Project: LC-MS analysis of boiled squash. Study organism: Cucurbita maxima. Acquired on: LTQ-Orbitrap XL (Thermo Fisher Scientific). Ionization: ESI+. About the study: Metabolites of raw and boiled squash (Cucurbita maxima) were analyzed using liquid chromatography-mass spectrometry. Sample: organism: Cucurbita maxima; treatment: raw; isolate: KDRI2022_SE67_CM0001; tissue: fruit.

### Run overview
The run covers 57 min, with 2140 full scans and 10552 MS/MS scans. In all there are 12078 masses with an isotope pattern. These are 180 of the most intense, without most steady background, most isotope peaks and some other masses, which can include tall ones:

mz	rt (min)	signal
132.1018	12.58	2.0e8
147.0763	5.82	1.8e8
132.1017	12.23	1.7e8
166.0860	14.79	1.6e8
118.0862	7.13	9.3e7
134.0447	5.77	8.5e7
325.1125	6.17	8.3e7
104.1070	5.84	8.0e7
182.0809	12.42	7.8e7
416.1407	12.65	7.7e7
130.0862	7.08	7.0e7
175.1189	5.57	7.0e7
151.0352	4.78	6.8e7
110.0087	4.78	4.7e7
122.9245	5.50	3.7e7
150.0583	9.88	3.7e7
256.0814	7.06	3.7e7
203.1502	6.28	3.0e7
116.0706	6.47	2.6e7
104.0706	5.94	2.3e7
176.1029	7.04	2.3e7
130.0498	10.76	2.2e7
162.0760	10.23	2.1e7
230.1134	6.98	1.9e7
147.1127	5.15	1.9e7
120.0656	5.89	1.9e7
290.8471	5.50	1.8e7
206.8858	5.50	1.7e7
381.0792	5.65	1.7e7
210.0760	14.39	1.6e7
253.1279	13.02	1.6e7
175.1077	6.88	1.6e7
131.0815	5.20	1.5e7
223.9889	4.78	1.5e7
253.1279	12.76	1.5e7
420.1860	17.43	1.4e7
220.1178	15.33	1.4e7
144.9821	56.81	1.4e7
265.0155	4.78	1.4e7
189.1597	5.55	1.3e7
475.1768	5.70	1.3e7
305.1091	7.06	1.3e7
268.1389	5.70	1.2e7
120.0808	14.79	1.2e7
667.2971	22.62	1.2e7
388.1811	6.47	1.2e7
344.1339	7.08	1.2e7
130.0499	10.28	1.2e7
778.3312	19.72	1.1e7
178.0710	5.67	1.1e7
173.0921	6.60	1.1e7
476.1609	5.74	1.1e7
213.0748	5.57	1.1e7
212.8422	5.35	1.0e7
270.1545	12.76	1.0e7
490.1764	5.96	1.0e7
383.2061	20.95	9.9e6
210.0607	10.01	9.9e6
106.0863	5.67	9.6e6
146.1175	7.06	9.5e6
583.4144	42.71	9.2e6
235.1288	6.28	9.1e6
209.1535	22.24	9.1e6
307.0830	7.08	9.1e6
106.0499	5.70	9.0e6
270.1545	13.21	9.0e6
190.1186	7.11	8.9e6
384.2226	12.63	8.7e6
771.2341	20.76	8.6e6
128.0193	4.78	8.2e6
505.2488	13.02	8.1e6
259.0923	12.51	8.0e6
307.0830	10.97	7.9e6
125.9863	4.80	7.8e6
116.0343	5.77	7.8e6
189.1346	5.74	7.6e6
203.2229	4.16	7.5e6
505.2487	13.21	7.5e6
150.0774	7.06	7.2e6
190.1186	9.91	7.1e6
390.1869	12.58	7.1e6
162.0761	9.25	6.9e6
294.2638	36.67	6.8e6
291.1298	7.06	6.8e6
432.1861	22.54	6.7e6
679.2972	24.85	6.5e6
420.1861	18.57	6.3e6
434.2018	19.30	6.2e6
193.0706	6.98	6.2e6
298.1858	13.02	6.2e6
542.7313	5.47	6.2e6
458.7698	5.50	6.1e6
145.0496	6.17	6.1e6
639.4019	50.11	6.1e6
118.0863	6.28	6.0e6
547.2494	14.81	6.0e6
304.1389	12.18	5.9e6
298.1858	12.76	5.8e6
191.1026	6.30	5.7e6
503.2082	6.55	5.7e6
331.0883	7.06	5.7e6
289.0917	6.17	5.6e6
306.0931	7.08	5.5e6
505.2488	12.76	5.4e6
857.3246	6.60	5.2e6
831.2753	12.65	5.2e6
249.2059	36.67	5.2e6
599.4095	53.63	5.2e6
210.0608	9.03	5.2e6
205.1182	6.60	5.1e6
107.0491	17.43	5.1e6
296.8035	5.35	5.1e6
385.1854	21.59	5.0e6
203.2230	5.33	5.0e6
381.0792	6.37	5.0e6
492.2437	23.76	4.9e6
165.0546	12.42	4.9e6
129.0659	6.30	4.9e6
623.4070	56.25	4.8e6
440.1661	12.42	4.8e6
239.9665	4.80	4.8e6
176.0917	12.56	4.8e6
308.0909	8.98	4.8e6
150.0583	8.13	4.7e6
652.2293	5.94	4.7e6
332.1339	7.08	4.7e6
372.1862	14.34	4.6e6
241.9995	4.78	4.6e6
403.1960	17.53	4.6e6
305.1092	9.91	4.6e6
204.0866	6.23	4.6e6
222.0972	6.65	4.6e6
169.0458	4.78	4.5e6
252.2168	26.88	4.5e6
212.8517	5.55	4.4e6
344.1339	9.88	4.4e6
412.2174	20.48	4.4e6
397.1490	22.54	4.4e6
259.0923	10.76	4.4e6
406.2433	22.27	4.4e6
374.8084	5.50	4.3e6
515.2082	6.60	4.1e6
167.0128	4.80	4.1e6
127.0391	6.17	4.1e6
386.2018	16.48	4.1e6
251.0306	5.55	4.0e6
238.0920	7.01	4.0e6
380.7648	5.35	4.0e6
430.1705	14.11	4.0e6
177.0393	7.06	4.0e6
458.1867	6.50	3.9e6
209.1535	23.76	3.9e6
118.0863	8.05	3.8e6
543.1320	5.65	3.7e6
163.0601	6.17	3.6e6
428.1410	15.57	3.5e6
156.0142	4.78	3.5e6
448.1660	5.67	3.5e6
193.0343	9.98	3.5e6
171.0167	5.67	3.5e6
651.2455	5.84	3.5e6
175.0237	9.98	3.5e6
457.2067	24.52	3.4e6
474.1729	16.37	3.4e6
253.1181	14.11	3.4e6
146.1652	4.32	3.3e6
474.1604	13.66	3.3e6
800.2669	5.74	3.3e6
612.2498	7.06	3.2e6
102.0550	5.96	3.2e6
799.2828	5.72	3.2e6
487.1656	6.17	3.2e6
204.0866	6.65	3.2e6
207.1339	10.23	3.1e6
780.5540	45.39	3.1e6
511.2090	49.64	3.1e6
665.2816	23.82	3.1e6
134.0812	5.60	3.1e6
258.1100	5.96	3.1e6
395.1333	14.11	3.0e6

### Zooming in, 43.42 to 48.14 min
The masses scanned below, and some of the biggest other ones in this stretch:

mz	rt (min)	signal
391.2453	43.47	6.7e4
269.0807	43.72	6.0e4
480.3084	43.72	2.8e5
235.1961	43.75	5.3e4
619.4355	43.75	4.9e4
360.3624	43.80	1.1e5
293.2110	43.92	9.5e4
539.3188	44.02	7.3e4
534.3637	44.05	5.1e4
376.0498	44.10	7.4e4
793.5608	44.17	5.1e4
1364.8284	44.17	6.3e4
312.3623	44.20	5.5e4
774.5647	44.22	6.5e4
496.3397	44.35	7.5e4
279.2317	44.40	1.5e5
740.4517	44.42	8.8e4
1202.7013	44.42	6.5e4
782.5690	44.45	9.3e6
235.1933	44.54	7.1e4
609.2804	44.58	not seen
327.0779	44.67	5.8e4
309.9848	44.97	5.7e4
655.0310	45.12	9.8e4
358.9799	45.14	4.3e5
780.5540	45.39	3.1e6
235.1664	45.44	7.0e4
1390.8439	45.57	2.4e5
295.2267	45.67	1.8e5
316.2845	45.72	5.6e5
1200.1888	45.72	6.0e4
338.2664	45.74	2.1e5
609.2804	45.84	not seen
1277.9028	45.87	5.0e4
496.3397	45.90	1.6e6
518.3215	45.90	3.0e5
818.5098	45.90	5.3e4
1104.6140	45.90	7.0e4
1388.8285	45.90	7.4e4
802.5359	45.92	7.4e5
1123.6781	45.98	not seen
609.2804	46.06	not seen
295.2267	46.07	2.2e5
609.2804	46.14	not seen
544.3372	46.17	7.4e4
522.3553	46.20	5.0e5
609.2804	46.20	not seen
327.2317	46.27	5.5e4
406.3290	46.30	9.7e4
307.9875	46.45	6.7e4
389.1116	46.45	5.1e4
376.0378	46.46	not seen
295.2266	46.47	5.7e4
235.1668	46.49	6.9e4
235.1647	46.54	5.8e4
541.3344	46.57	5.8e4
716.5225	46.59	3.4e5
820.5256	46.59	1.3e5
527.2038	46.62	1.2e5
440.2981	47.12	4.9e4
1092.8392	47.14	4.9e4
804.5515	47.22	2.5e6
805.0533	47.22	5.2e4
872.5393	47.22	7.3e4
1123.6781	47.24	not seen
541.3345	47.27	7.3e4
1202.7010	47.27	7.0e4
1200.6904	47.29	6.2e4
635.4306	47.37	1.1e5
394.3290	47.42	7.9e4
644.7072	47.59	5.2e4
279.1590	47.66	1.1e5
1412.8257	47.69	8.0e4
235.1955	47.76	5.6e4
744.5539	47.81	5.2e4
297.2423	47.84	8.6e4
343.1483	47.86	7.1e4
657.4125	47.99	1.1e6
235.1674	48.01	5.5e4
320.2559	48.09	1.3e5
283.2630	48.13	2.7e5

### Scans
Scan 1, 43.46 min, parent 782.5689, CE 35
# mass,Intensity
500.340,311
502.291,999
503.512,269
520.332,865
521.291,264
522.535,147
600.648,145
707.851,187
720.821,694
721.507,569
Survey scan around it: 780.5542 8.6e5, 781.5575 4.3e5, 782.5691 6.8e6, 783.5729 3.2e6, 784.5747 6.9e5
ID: Tentatively the lipid PC 36:4 (C44H80NO8P, [M+H]+). Confidence 0.64.
Peak assignments:
502.291 C25H45NO7P+

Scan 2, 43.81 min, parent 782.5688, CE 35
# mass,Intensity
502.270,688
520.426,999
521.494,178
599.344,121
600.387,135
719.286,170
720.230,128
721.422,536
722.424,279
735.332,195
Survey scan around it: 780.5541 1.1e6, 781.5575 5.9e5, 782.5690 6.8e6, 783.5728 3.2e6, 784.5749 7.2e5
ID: Tentative composition C44H81NO8P+. Confidence 0.64.
Peak assignments:
521.494 C34H65O3+

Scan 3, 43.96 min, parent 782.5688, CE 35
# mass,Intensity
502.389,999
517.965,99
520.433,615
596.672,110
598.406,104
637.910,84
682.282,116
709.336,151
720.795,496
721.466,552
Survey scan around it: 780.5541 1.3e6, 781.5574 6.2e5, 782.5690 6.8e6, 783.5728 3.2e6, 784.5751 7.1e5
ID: Tentatively the lipid PC 36:4 (C44H80NO8P, [M+H]+).

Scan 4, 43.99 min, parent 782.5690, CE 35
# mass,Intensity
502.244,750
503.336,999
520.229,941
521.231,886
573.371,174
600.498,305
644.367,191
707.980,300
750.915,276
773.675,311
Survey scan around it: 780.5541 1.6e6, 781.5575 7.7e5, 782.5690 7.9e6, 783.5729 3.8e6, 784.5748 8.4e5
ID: Tentative composition C44H81NO8P+. Much of the strong signal is not assigned to this ion.

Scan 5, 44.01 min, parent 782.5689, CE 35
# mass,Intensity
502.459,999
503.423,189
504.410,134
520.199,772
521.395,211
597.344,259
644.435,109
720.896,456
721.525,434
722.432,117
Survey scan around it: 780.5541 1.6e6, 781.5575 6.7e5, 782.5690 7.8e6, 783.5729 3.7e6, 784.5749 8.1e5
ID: Tentatively the lipid PC 36:4 (C44H80NO8P, [M+H]+).

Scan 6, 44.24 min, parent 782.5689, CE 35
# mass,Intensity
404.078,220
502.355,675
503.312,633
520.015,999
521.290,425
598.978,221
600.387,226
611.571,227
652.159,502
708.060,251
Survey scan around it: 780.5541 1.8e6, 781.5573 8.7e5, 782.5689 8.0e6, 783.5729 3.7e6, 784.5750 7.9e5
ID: Tentative composition C44H81NO8P+. Much of the strong signal is not assigned to this ion.

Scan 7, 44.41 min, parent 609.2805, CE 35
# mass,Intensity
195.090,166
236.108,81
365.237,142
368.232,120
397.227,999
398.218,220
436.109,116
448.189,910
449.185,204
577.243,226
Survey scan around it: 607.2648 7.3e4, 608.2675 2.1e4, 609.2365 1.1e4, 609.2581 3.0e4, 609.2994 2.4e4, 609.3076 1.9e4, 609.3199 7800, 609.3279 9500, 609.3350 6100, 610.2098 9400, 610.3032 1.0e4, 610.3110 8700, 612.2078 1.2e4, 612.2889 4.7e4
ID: Tentatively Reserpine, COC(=O)C1C2CC3c4[nH]c5cc(OC)ccc5c4CCN3CC2CC(OC(=O)c2cc(OC)c(OC)c(OC)c2)C1OC (C33H40N2O9, [M+H]+). Confidence 0.61.
Candidates for C33H40N2O9 [M+H]+, with the chance of each:
Reserpine, COC(=O)C1C2CC3c4[nH]c5cc(OC)ccc5c4CCN3CC2CC(OC(=O)c2cc(OC)c(OC)c(OC)c2)C1OC (61%)
Methoserpidine, COC(=O)C1C2CC3c4[nH]c5ccc(OC)cc5c4CCN3CC2CC(OC(=O)c2cc(OC)c(OC)c(OC)c2)C1OC (27%)
other (12%)
Peak assignments:
448.189 C30H26NO3+
398.218 C20H32NO7+
397.227 C27H29N2O+
236.108 C16H14NO+
195.090 C13H11N2+

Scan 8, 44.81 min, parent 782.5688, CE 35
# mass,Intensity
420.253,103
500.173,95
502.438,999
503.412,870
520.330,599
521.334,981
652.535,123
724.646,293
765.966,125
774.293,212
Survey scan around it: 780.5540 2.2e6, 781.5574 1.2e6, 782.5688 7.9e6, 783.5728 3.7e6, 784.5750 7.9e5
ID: Tentative composition C44H81NO8P+. This scan alone may not settle the call.

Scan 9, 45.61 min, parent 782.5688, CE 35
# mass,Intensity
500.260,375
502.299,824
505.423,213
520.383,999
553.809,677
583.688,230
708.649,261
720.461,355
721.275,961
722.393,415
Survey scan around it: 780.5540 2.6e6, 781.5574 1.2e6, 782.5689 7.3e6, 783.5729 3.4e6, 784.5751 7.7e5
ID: Tentative composition C44H81NO8P+. Much of the strong signal is not assigned to this ion.

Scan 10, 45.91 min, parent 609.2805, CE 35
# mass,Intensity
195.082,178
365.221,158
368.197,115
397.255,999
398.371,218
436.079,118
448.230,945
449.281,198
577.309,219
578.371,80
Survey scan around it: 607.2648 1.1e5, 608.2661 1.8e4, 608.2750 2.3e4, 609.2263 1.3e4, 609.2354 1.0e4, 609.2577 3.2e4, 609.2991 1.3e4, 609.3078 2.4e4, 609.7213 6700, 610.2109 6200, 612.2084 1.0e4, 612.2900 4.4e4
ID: Tentative composition C33H41N2O9+. This scan alone may not settle the call. Confidence 0.69.
Peak assignments:
449.281 C28H37N2O3+
365.221 C23H29N2O2+
195.082 C14H11O+

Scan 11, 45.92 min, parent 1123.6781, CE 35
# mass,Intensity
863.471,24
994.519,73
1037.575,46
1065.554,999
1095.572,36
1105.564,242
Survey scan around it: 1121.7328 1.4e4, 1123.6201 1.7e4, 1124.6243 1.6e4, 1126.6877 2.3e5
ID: Tentative composition C60H92N8NaO11+. This scan alone may not settle the call. Much of the strong signal is not assigned to this ion.

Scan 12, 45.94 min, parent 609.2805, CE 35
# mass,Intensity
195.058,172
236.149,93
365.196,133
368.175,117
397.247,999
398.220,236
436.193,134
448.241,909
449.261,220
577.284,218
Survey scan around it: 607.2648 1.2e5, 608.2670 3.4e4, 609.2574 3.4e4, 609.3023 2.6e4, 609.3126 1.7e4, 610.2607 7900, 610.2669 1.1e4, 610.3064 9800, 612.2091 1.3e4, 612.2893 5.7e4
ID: Tentatively Reserpine, COC(=O)C1C2CC3c4[nH]c5cc(OC)ccc5c4CCN3CC2CC(OC(=O)c2cc(OC)c(OC)c(OC)c2)C1OC (C33H40N2O9, [M+H]+). This scan alone may not settle the call. Confidence 0.57.
Candidates for C33H40N2O9 [M+H]+, with the chance of each:
Reserpine, COC(=O)C1C2CC3c4[nH]c5cc(OC)ccc5c4CCN3CC2CC(OC(=O)c2cc(OC)c(OC)c(OC)c2)C1OC (57%)
Methoserpidine, COC(=O)C1C2CC3c4[nH]c5ccc(OC)cc5c4CCN3CC2CC(OC(=O)c2cc(OC)c(OC)c(OC)c2)C1OC (7%)
other (36%)
Peak assignments:
436.193 C22H30NO8+
398.220 C20H32NO7+
397.247 C24H33N2O3+
365.196 C20H29O6+
236.149 C10H22NO5+

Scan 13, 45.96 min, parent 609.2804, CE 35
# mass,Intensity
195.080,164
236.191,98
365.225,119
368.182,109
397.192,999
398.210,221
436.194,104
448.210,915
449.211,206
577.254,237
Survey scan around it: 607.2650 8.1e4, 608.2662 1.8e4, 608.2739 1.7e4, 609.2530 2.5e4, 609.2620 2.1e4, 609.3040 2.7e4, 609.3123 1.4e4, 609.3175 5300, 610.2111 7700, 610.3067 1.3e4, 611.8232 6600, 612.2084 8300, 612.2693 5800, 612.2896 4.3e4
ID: Tentatively Reserpine, COC(=O)C1C2CC3c4[nH]c5cc(OC)ccc5c4CCN3CC2CC(OC(=O)c2cc(OC)c(OC)c(OC)c2)C1OC (C33H40N2O9, [M+H]+). This scan alone may not settle the call. Confidence 0.56.
Candidates for C33H40N2O9 [M+H]+, with the chance of each:
Reserpine, COC(=O)C1C2CC3c4[nH]c5cc(OC)ccc5c4CCN3CC2CC(OC(=O)c2cc(OC)c(OC)c(OC)c2)C1OC (56%)
Methoserpidine, COC(=O)C1C2CC3c4[nH]c5ccc(OC)cc5c4CCN3CC2CC(OC(=O)c2cc(OC)c(OC)c(OC)c2)C1OC (7%)
other (37%)
Peak assignments:
577.254 C32H37N2O8+ loss of CH4O
448.210 C27H30NO5+
436.194 C22H30NO8+
398.210 C27H28NO2+
195.080 C14H11O+

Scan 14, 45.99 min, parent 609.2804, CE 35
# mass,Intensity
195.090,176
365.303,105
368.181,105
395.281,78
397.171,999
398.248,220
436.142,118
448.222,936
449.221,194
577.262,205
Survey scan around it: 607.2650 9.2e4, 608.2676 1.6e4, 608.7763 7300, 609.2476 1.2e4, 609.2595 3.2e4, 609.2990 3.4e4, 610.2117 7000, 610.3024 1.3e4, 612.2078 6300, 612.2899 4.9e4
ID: Tentatively Reserpine, COC(=O)C1C2CC3c4[nH]c5cc(OC)ccc5c4CCN3CC2CC(OC(=O)c2cc(OC)c(OC)c(OC)c2)C1OC (C33H40N2O9, [M+H]+). This scan alone may not settle the call. Confidence 0.58.
Candidates for C33H40N2O9 [M+H]+, with the chance of each:
Reserpine, COC(=O)C1C2CC3c4[nH]c5cc(OC)ccc5c4CCN3CC2CC(OC(=O)c2cc(OC)c(OC)c(OC)c2)C1OC (58%)
Methoserpidine, COC(=O)C1C2CC3c4[nH]c5ccc(OC)cc5c4CCN3CC2CC(OC(=O)c2cc(OC)c(OC)c(OC)c2)C1OC (21%)
other (21%)
Peak assignments:
436.142 C24H22NO7+
398.248 C28H32NO+
195.090 C13H11N2+

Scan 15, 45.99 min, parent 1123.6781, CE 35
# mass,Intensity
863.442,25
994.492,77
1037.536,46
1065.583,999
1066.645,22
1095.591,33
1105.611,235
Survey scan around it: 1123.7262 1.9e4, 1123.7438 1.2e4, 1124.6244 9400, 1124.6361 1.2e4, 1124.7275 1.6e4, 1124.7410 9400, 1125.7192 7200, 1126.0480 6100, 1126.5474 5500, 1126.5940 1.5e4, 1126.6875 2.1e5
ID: Tentative composition C60H92N8NaO11+. This scan alone may not settle the call. Much of the strong signal is not assigned to this ion.

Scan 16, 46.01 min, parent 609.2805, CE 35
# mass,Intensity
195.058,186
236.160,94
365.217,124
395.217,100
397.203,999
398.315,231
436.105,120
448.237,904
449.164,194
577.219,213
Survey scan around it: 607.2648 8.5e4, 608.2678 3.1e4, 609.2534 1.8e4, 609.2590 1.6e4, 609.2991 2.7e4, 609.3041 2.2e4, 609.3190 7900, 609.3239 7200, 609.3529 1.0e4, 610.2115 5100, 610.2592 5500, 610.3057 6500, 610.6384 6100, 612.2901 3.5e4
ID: Tentatively Reserpine, COC(=O)C1C2CC3c4[nH]c5cc(OC)ccc5c4CCN3CC2CC(OC(=O)c2cc(OC)c(OC)c(OC)c2)C1OC (C33H40N2O9, [M+H]+). This scan alone may not settle the call. Confidence 0.57.
Candidates for C33H40N2O9 [M+H]+, with the chance of each:
Reserpine, COC(=O)C1C2CC3c4[nH]c5cc(OC)ccc5c4CCN3CC2CC(OC(=O)c2cc(OC)c(OC)c(OC)c2)C1OC (57%)
Methoserpidine, COC(=O)C1C2CC3c4[nH]c5ccc(OC)cc5c4CCN3CC2CC(OC(=O)c2cc(OC)c(OC)c(OC)c2)C1OC (4%)
other (39%)
Peak assignments:
436.105 C23H18NO8+
397.203 C24H29O5+
395.217 C20H31N2O6+
365.217 C17H33O8+

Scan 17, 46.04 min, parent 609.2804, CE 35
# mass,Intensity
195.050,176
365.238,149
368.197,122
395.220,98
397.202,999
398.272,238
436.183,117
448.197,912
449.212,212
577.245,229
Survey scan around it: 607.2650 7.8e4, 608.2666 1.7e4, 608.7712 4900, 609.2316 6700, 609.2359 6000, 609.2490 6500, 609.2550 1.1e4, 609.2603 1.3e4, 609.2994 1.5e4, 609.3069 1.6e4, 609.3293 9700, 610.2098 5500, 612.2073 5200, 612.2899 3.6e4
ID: Tentatively Reserpine, COC(=O)C1C2CC3c4[nH]c5cc(OC)ccc5c4CCN3CC2CC(OC(=O)c2cc(OC)c(OC)c(OC)c2)C1OC (C33H40N2O9, [M+H]+). Confidence 0.62.
Candidates for C33H40N2O9 [M+H]+, with the chance of each:
Reserpine, COC(=O)C1C2CC3c4[nH]c5cc(OC)ccc5c4CCN3CC2CC(OC(=O)c2cc(OC)c(OC)c(OC)c2)C1OC (62%)
Methoserpidine, COC(=O)C1C2CC3c4[nH]c5ccc(OC)cc5c4CCN3CC2CC(OC(=O)c2cc(OC)c(OC)c(OC)c2)C1OC (26%)
other (12%)
Peak assignments:
449.212 C31H29O3+
448.197 C23H30NO8+
397.202 C24H29O5+
195.050 C6H11O7+

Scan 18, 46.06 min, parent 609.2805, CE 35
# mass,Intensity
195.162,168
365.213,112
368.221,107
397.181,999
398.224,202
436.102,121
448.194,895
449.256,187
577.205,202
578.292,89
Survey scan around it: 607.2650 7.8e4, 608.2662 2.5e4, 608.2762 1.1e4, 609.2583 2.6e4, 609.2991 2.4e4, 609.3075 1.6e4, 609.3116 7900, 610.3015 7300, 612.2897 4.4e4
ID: Tentatively Reserpine, COC(=O)C1C2CC3c4[nH]c5cc(OC)ccc5c4CCN3CC2CC(OC(=O)c2cc(OC)c(OC)c(OC)c2)C1OC (C33H40N2O9, [M+H]+). This scan alone may not settle the call. Confidence 0.50.
Candidates for C33H40N2O9 [M+H]+, with the chance of each:
Reserpine, COC(=O)C1C2CC3c4[nH]c5cc(OC)ccc5c4CCN3CC2CC(OC(=O)c2cc(OC)c(OC)c(OC)c2)C1OC (50%)
Methoserpidine, COC(=O)C1C2CC3c4[nH]c5ccc(OC)cc5c4CCN3CC2CC(OC(=O)c2cc(OC)c(OC)c(OC)c2)C1OC (19%)
COc1ccc2c3c([nH]c2c1)C1CC2C(CC(OC(=O)c4cc(OC)c(OC)c(OC)c4)C(OC)C2OC(C)=O)CN1CC3 (3%)
other (28%)
Peak assignments:
436.102 C23H18NO8+
397.181 C27H25O3+
368.221 C23H30NO3+
365.213 C24H29O3+

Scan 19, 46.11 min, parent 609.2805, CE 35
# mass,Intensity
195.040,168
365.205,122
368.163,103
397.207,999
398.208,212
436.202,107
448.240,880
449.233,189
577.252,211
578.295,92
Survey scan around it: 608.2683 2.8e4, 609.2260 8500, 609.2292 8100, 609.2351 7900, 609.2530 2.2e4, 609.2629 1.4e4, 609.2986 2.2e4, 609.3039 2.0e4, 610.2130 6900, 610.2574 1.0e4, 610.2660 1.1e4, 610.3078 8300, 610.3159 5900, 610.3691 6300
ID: Tentatively Reserpine, COC(=O)C1C2CC3c4[nH]c5cc(OC)ccc5c4CCN3CC2CC(OC(=O)c2cc(OC)c(OC)c(OC)c2)C1OC or a related isomer (C33H40N2O9, [M+H]+). Confidence 0.52.
Candidates for C33H40N2O9 [M+H]+, with the chance of each:
Reserpine, COC(=O)C1C2CC3c4[nH]c5cc(OC)ccc5c4CCN3CC2CC(OC(=O)c2cc(OC)c(OC)c(OC)c2)C1OC (32%)
Methoserpidine, COC(=O)C1C2CC3c4[nH]c5ccc(OC)cc5c4CCN3CC2CC(OC(=O)c2cc(OC)c(OC)c(OC)c2)C1OC (10%)
other (58%)
Peak assignments:
577.252 C32H37N2O8+ loss of CH4O
449.233 C28H33O5+
368.163 C25H22NO2+
195.040 C8H7N2O4+

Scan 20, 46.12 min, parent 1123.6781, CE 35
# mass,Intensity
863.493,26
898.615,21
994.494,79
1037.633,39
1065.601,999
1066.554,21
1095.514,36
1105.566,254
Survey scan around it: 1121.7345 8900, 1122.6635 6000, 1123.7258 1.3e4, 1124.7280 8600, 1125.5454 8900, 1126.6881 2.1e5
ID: Tentatively Aureobasidin A, CCC(C)C1NC(=O)C2CCCN2C(=O)C(Cc2ccccc2)N(C)C(=O)C(Cc2ccccc2)NC(=O)C(C(C)C)N(C)C(=O)C(C(C)CC)OC(=O)C(C(C)(C)O)N(C)C(=O)C(CC(C)C)NC(=O)C(C(C)C)N(C)C1=O or a related isomer (C60H92N8O11, [M+Na]+). This scan alone may not settle the call. Confidence 0.66.
Candidates for C60H92N8O11 [M+Na]+, with the chance of each:
Aureobasidin A, CCC(C)C1NC(=O)C2CCCN2C(=O)C(Cc2ccccc2)N(C)C(=O)C(Cc2ccccc2)NC(=O)C(C(C)C)N(C)C(=O)C(C(C)CC)OC(=O)C(C(C)(C)O)N(C)C(=O)C(CC(C)C)NC(=O)C(C(C)C)N(C)C1=O (14%)
other (86%)
Peak assignments:
1065.601 C56H82N8NaO11+ loss of C4H10

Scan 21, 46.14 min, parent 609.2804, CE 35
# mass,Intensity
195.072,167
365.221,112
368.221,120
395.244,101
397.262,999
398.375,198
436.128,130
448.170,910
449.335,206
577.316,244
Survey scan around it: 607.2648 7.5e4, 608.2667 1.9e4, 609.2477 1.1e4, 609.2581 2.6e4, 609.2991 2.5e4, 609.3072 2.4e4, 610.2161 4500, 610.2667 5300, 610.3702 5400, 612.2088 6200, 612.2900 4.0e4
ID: Tentatively Reserpine, COC(=O)C1C2CC3c4[nH]c5cc(OC)ccc5c4CCN3CC2CC(OC(=O)c2cc(OC)c(OC)c(OC)c2)C1OC (C33H40N2O9, [M+H]+). This scan alone may not settle the call. Confidence 0.57.
Candidates for C33H40N2O9 [M+H]+, with the chance of each:
Reserpine, COC(=O)C1C2CC3c4[nH]c5cc(OC)ccc5c4CCN3CC2CC(OC(=O)c2cc(OC)c(OC)c(OC)c2)C1OC (57%)
Methoserpidine, COC(=O)C1C2CC3c4[nH]c5ccc(OC)cc5c4CCN3CC2CC(OC(=O)c2cc(OC)c(OC)c(OC)c2)C1OC (7%)
other (36%)
Peak assignments:
395.244 C22H35O6+
368.221 C23H30NO3+

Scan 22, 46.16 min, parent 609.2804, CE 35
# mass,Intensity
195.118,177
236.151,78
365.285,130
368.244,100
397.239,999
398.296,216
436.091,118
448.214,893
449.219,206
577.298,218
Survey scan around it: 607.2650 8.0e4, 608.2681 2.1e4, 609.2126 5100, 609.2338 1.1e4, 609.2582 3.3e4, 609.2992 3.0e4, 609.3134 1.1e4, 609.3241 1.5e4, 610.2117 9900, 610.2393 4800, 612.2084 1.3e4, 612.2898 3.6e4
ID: Tentatively Reserpine, COC(=O)C1C2CC3c4[nH]c5cc(OC)ccc5c4CCN3CC2CC(OC(=O)c2cc(OC)c(OC)c(OC)c2)C1OC (C33H40N2O9, [M+H]+). This scan alone may not settle the call. Confidence 0.52.
Candidates for C33H40N2O9 [M+H]+, with the chance of each:
Reserpine, COC(=O)C1C2CC3c4[nH]c5cc(OC)ccc5c4CCN3CC2CC(OC(=O)c2cc(OC)c(OC)c(OC)c2)C1OC (52%)
Methoserpidine, COC(=O)C1C2CC3c4[nH]c5ccc(OC)cc5c4CCN3CC2CC(OC(=O)c2cc(OC)c(OC)c(OC)c2)C1OC (15%)
other (33%)
Peak assignments:
448.214 C27H30NO5+
368.244 C20H34NO5+
365.285 C26H37O+
236.151 C10H22NO5+
195.118 C15H15+

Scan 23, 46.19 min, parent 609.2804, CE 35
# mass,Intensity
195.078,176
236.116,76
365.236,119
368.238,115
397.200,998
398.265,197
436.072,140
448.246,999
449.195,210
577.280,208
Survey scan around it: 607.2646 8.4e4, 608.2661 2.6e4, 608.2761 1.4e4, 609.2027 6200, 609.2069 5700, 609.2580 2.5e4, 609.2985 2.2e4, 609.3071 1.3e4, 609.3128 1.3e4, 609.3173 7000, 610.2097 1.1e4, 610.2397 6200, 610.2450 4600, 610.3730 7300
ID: Tentatively Reserpine, COC(=O)C1C2CC3c4[nH]c5cc(OC)ccc5c4CCN3CC2CC(OC(=O)c2cc(OC)c(OC)c(OC)c2)C1OC (C33H40N2O9, [M+H]+). This scan alone may not settle the call. Confidence 0.52.
Candidates for C33H40N2O9 [M+H]+, with the chance of each:
Reserpine, COC(=O)C1C2CC3c4[nH]c5cc(OC)ccc5c4CCN3CC2CC(OC(=O)c2cc(OC)c(OC)c(OC)c2)C1OC (52%)
Methoserpidine, COC(=O)C1C2CC3c4[nH]c5ccc(OC)cc5c4CCN3CC2CC(OC(=O)c2cc(OC)c(OC)c(OC)c2)C1OC (15%)
other (33%)
Peak assignments:
448.246 C28H34NO4+
368.238 C27H30N+
195.078 C9H11N2O3+

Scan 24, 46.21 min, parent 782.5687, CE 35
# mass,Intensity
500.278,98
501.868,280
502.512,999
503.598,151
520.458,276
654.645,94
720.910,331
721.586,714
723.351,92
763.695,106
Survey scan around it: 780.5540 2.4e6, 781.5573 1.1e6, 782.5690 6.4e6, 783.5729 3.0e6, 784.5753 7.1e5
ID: Tentative composition C44H81NO8P+.

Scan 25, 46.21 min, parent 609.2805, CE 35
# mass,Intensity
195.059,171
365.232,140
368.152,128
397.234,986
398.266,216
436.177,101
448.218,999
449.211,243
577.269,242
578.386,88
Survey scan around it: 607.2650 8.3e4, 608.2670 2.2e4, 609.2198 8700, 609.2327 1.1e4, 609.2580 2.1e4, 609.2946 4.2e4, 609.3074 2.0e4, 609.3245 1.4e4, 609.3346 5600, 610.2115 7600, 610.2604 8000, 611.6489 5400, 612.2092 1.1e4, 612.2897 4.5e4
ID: Tentatively Reserpine, COC(=O)C1C2CC3c4[nH]c5cc(OC)ccc5c4CCN3CC2CC(OC(=O)c2cc(OC)c(OC)c(OC)c2)C1OC (C33H40N2O9, [M+H]+). This scan alone may not settle the call. Confidence 0.52.
Candidates for C33H40N2O9 [M+H]+, with the chance of each:
Reserpine, COC(=O)C1C2CC3c4[nH]c5cc(OC)ccc5c4CCN3CC2CC(OC(=O)c2cc(OC)c(OC)c(OC)c2)C1OC (52%)
Methoserpidine, COC(=O)C1C2CC3c4[nH]c5ccc(OC)cc5c4CCN3CC2CC(OC(=O)c2cc(OC)c(OC)c(OC)c2)C1OC (15%)
other (33%)
Peak assignments:
436.177 C25H26NO6+
365.232 C21H33O5+
195.059 C5H11N2O6+

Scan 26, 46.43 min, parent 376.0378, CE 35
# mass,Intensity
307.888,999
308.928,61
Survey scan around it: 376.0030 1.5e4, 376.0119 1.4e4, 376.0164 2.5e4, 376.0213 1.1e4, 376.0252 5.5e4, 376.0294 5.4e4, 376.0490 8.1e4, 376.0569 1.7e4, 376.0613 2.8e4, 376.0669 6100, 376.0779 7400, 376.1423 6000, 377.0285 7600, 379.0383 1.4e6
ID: Tentative composition C15H17Cl3N3O2+. This scan alone may not settle the call. Much of the strong signal is not assigned to this ion.

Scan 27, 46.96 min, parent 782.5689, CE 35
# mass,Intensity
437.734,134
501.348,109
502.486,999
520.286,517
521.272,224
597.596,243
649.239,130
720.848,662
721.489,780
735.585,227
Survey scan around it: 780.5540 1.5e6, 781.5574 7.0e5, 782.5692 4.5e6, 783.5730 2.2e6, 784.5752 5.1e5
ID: Tentatively the lipid PC 36:4 (C44H80NO8P, [M+H]+). Much of the strong signal is not assigned to this ion.

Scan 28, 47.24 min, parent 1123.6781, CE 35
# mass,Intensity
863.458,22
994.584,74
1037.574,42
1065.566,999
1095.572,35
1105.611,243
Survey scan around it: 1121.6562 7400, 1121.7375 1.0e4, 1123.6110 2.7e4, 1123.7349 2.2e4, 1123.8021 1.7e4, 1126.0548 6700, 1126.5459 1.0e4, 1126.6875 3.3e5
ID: Tentative composition C60H92N8NaO11+. This scan alone may not settle the call. Much of the strong signal is not assigned to this ion.

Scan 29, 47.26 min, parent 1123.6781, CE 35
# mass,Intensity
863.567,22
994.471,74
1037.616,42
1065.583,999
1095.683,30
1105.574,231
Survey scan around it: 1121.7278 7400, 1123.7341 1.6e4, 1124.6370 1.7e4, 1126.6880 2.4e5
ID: Tentative composition C60H92N8NaO11+. This scan alone may not settle the call. Much of the strong signal is not assigned to this ion.

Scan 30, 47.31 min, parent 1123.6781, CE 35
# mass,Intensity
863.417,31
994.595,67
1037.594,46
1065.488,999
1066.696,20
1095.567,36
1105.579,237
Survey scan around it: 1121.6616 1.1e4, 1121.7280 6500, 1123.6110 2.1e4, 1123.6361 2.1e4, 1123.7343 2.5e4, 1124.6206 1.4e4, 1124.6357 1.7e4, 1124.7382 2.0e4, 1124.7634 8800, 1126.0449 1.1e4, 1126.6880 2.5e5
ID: Tentative composition C60H92N8NaO11+. This scan alone may not settle the call. Much of the strong signal is not assigned to this ion.

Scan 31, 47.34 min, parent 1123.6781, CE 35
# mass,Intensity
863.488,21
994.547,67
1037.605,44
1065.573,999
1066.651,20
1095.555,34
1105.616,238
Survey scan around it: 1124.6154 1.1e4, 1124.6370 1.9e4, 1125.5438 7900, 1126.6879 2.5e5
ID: Tentative composition C60H92N8NaO11+. This scan alone may not settle the call. Much of the strong signal is not assigned to this ion.

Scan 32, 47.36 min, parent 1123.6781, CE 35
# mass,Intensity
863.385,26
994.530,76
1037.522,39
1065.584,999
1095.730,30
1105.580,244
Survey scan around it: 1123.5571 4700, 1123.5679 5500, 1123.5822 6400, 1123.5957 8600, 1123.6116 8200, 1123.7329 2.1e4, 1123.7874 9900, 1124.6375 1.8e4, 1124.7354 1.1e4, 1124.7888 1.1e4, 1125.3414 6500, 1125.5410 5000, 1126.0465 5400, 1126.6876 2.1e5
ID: Tentative composition C60H92N8NaO11+. This scan alone may not settle the call. Much of the strong signal is not assigned to this ion.

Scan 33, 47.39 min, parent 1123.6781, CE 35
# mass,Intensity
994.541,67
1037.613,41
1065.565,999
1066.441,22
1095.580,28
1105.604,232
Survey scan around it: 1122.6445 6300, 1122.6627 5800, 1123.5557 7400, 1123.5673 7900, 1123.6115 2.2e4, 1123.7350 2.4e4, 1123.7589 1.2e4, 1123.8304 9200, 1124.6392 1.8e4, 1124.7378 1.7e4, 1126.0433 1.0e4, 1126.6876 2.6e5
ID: Tentative composition C60H92N8NaO11+. This scan alone may not settle the call. Much of the strong signal is not assigned to this ion.

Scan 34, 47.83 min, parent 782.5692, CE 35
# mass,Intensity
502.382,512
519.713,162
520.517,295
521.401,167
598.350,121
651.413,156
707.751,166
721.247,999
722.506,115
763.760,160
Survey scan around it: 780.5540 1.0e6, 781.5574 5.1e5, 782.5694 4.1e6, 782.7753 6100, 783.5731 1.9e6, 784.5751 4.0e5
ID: Tentative composition C44H81NO8P+. Much of the strong signal is not assigned to this ion.

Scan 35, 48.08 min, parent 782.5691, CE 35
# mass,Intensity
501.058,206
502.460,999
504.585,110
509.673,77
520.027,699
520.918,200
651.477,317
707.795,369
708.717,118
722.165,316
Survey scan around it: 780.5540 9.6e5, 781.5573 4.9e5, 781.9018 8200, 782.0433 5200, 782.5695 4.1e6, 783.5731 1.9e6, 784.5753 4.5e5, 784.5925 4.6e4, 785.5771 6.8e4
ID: Tentative composition C44H81NO8P+. Much of the strong signal is not assigned to this ion.

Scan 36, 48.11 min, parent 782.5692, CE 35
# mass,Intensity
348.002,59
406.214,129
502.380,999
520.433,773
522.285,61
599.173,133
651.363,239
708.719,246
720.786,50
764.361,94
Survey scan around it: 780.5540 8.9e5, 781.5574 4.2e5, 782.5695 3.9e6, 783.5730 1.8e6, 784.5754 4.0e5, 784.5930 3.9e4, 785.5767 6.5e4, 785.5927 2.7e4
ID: Tentative composition C44H81NO8P+. This scan alone may not settle the call.

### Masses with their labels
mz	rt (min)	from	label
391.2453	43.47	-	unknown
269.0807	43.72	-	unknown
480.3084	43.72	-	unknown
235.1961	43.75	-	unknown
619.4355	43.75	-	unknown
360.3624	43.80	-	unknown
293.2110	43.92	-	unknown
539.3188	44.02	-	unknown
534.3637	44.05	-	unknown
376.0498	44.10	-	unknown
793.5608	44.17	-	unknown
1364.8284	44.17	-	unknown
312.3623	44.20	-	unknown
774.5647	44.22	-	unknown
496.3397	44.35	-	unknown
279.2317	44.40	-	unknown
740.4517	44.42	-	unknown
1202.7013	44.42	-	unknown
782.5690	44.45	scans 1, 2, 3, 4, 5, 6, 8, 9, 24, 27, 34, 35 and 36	tentatively PC 36:4, C44H80NO8P [M+H]+
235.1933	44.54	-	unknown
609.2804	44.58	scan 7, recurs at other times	tentatively Reserpine, C33H40N2O9 [M+H]+, often an added standard (not in the survey scan, so doubtful) (perhaps background, or a peak's tail)
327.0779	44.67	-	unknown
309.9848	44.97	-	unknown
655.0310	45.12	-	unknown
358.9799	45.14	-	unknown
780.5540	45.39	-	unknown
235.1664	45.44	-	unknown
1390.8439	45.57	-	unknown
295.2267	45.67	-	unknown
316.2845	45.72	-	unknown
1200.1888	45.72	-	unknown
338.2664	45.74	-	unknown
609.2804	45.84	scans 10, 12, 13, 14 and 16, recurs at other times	tentatively Reserpine, C33H40N2O9 [M+H]+, often an added standard (not in the survey scan, so doubtful) (perhaps background, or a peak's tail)
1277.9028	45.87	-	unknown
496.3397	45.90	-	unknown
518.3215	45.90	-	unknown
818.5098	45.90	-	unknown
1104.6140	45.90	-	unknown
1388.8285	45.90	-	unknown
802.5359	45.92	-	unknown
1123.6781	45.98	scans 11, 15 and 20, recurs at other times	tentatively Aureobasidin A or an isomer, C60H92N8O11 [M+Na]+ (not in the survey scan, so doubtful) (perhaps background, or a peak's tail)
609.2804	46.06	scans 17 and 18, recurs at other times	tentatively Reserpine, C33H40N2O9 [M+H]+, often an added standard (not in the survey scan, so doubtful) (perhaps background, or a peak's tail)
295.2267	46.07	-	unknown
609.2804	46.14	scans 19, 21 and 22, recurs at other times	tentatively Reserpine or an isomer, C33H40N2O9 [M+H]+, often an added standard (not in the survey scan, so doubtful) (perhaps background, or a peak's tail)
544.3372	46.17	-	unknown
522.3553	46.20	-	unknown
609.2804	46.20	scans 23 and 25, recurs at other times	tentatively Reserpine, C33H40N2O9 [M+H]+, often an added standard (not in the survey scan, so doubtful) (perhaps background, or a peak's tail)
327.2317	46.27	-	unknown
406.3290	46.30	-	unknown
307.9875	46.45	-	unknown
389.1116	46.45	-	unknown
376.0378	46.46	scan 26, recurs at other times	tentatively C15H17Cl3N3O2+ (the spectrum may be mixed) (not in the survey scan, so doubtful) (perhaps background, or a peak's tail)
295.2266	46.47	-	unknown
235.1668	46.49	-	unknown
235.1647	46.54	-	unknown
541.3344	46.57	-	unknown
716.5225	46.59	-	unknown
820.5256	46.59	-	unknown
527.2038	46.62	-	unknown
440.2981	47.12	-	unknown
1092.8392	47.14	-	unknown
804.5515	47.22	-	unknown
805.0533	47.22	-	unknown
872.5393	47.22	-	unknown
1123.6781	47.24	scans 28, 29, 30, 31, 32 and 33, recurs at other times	tentatively C60H92N8NaO11+ (the spectrum may be mixed) (not in the survey scan, so doubtful) (perhaps background, or a peak's tail)
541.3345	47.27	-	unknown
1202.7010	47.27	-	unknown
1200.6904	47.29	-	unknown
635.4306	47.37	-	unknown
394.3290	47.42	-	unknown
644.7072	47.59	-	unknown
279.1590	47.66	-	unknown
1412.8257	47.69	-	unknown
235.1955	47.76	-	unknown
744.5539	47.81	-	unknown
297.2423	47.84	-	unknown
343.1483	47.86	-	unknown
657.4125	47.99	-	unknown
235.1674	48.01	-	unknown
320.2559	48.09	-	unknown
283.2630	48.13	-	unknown